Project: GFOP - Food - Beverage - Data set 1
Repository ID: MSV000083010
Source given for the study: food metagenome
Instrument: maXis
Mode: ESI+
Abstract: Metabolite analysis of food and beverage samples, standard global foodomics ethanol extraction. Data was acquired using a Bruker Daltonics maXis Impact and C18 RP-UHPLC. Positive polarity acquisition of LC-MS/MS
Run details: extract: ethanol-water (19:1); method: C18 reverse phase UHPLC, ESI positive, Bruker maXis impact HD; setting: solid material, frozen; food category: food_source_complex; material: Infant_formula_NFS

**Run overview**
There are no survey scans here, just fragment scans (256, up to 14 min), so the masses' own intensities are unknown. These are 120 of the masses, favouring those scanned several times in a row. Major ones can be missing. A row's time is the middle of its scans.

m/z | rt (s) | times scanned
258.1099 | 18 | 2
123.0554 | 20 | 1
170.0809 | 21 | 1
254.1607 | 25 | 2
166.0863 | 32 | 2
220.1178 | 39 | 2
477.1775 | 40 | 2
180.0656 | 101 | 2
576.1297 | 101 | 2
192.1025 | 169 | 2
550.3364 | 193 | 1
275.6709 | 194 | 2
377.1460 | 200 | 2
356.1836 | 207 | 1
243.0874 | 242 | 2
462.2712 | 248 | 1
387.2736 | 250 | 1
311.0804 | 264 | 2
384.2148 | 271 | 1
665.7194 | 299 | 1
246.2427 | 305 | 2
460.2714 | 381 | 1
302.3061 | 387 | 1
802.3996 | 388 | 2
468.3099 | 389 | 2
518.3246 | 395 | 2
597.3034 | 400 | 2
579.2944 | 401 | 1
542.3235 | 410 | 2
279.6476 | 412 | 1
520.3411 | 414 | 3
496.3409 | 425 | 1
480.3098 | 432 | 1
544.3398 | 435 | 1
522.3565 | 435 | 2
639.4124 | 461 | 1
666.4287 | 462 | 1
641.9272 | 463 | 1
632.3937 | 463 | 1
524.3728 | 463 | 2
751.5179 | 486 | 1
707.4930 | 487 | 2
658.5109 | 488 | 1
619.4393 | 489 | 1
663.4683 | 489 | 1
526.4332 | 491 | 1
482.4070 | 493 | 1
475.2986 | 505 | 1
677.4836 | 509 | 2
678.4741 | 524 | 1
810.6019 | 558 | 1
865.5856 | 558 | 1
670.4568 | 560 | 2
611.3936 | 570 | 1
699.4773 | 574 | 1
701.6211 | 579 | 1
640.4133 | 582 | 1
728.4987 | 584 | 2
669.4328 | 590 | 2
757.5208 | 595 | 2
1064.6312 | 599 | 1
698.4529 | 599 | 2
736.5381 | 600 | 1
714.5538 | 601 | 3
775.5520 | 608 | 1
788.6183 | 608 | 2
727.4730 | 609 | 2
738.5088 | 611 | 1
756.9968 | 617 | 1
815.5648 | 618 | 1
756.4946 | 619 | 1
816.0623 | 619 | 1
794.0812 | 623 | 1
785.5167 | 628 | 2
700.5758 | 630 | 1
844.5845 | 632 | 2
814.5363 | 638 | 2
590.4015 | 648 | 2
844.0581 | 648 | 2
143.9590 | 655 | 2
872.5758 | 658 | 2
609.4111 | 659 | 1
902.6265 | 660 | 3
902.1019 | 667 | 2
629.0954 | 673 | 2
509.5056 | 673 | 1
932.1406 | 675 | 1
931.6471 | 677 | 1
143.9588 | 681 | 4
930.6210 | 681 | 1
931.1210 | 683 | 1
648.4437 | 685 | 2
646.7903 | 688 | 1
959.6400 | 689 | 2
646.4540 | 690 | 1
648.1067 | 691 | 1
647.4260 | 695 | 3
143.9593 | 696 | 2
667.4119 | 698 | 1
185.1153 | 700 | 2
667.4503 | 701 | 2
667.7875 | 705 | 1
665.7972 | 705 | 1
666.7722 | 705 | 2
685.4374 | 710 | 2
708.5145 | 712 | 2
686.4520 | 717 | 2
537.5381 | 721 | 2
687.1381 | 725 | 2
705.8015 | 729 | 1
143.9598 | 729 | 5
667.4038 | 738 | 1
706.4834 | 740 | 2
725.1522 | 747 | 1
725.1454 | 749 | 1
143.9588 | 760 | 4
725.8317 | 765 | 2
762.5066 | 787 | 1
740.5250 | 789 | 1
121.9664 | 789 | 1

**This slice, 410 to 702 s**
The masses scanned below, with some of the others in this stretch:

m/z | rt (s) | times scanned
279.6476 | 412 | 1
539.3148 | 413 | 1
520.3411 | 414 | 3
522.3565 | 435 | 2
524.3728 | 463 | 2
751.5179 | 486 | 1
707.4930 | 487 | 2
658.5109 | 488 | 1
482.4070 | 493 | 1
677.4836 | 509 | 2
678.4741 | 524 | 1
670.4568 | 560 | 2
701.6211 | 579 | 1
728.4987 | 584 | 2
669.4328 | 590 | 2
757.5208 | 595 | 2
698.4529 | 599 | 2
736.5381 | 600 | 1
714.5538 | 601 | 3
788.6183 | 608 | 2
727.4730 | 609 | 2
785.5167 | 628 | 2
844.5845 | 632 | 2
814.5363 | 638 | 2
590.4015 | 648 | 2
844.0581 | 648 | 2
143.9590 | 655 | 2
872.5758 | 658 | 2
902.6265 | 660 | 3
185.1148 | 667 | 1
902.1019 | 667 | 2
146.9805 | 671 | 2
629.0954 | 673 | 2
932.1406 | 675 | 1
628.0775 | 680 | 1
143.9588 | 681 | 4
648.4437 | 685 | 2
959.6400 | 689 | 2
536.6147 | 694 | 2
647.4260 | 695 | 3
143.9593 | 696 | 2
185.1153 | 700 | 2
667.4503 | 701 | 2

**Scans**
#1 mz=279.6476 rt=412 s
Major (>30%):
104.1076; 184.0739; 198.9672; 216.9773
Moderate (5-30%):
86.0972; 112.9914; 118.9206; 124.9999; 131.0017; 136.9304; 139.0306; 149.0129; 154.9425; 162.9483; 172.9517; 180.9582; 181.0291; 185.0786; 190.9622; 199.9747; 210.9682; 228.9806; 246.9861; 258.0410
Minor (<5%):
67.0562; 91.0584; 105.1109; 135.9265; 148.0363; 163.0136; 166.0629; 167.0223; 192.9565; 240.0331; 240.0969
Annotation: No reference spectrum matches. Formula: undetermined.

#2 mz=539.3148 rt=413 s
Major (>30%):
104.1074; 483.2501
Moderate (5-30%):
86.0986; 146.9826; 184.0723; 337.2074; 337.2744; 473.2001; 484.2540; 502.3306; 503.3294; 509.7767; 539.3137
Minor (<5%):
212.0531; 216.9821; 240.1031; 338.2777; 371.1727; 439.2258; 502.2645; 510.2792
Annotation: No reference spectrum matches. Formula: undetermined. Mass differences fit C4H8 to 483.2501. Low-mass fragments fit 104.1074 C5H14NO+. Commonly read as 104.1074 (choline), though other structures fit.

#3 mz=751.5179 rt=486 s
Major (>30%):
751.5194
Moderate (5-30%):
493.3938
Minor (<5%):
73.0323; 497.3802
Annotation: Ion formula probably C37H76NaO13+. This ion alone may not settle the call.

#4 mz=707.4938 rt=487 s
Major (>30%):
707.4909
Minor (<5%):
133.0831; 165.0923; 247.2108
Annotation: Ion formula probably C35H72NaO12+. This ion alone may not settle the call.

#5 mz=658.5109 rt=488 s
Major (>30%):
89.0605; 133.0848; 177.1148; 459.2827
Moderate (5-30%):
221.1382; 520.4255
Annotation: The ion is C33H72NO11+. Likely class: Organooxygen compounds.
Peaks:
89.0605 C4H9O2+
177.1148 C11H15NO+•
221.1382 C10H21O5+
459.2827 C20H43O11+

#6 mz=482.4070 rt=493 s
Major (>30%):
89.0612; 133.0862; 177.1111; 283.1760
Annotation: Ion C25H56NO7+, likely [M+NH4]+ of C25H52O7; structure open.
Structure candidates for C25H52O7 [M+NH4]+, most likely first:
CCCCCCCCCCCCCOCCOCCOCCOCCOCCOCCO 28%
CCCCCCCCCCCC(C)OCCOCCOCCOCCOCCOCCO (in silico) 6%
something else 66%
Peaks:
283.1760 C12H27O7+

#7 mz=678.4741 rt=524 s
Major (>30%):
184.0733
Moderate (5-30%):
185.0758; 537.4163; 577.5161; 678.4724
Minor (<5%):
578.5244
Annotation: Tentatively the lipid PC 27:1;O (C35H68NO9P, [M+H]+). This scan alone may not settle the call.
Peaks:
184.0733 C5H15NO4P+
537.4163 C32H57O6+
678.4724 C35H69NO9P+ precursor

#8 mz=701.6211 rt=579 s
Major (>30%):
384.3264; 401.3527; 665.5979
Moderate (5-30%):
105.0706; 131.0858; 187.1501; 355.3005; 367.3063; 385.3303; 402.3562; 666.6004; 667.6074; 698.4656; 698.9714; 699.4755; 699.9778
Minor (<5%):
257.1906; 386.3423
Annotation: Ion formula probably C44H81N2O4+. Likely class: Fatty Acyls.
Structure candidates for C44H80N2O4 [M+H]+, most likely first:
CCCCCCC(O)CCCCCCCCCCC(=O)NCc1cccc(CNC(=O)CCCCCCCCCCC(O)CCCCCC)c1 28%
CCCCCCC(O)CCCCCCCCCCC(=O)NCc1ccc(CNC(=O)CCCCCCCCCCC(O)CCCCCC)cc1 17%
CCCCCCCC(O)CCCCCCCCCC(=O)NCc1cccc(CNC(=O)CCCCCCCCCC(O)CCCCCCC)c1 3%
something else 52%
Peaks:
105.0706 C8H9+
131.0858 C10H11+
355.3005 C25H39O+
384.3264 C26H42NO+
401.3527 C26H45N2O+
665.5979 C44H77N2O2+ (2 H2O lost)

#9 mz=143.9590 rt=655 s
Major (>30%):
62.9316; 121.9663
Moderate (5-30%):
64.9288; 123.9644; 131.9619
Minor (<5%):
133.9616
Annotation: Likely inorganic or metal-containing ion.

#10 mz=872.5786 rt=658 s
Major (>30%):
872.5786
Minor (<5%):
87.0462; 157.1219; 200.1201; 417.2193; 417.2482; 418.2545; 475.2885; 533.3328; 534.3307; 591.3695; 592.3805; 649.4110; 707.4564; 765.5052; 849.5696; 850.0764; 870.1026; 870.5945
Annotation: Ion formula probably C50H83NO9P+. This scan alone may not settle the call.

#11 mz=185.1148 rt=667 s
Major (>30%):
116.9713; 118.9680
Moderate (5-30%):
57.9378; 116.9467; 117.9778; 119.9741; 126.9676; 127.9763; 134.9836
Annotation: Likely inorganic or metal-containing ion.

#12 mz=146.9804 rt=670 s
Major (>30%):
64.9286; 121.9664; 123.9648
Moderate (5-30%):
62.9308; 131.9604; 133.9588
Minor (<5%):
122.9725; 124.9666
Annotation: Likely inorganic or metal-containing ion.

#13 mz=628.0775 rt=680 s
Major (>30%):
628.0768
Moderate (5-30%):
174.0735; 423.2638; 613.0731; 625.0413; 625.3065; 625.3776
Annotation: Likely inorganic or metal-containing ion. This scan alone may not settle the call.

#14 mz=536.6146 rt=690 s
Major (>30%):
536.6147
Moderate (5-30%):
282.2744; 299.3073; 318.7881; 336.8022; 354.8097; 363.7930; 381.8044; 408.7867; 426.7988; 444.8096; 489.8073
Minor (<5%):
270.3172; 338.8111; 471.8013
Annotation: Likely inorganic or metal-containing ion.

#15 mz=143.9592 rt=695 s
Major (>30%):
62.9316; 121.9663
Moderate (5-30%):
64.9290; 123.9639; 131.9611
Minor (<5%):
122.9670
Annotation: Likely inorganic or metal-containing ion.

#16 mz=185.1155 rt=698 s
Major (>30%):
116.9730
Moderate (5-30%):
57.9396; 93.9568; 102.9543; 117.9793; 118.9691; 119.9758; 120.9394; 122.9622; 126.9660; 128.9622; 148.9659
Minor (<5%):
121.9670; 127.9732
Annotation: Likely inorganic or metal-containing ion.

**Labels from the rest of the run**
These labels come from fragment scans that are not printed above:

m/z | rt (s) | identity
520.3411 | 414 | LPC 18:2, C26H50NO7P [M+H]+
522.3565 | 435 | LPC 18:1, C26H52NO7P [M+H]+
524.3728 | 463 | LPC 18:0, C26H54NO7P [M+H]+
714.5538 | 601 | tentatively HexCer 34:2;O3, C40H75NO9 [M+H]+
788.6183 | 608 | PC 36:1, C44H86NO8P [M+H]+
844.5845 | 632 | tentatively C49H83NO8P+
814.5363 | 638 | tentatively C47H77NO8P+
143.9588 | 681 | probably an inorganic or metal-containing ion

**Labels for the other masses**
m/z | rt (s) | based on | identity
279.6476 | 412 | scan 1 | no label
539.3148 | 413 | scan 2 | no label
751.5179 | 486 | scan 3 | tentatively C37H76NaO13+
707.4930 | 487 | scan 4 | tentatively C35H72NaO12+
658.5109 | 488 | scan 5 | C33H72NO11+
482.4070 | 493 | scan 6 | probably C25H52O7 [M+NH4]+
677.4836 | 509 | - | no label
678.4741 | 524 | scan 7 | tentatively PC 27:1;O, C35H68NO9P [M+H]+
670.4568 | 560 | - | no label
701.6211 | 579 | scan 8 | tentatively C44H81N2O4+
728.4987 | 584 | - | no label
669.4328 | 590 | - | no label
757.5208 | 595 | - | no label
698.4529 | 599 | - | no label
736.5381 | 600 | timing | probably [M+Na]+ of the molecule that gives 714.5538 (tentatively HexCer 34:2;O3)
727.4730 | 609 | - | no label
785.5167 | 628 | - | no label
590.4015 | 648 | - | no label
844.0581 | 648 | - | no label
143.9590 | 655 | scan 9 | probably an inorganic or metal-containing ion
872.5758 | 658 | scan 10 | tentatively C50H83NO9P+
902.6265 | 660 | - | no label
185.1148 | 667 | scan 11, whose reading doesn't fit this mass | no label
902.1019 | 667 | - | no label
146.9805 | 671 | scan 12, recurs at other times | probably an inorganic or metal-containing ion (perhaps background, or a peak's tail)
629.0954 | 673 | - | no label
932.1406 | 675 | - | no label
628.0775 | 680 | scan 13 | probably an inorganic or metal-containing ion
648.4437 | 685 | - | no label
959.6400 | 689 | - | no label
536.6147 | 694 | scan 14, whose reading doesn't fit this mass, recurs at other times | no label (perhaps background, or a peak's tail)
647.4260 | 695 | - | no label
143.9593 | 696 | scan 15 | probably an inorganic or metal-containing ion
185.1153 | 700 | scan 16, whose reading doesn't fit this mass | no label
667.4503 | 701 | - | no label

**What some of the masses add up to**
- At 601 s, 2 masses probably come from one molecule, tentatively HexCer 34:2;O3 (C40H75NO9): 714.5538 [M+H]+ and 736.5381 [M+Na]+.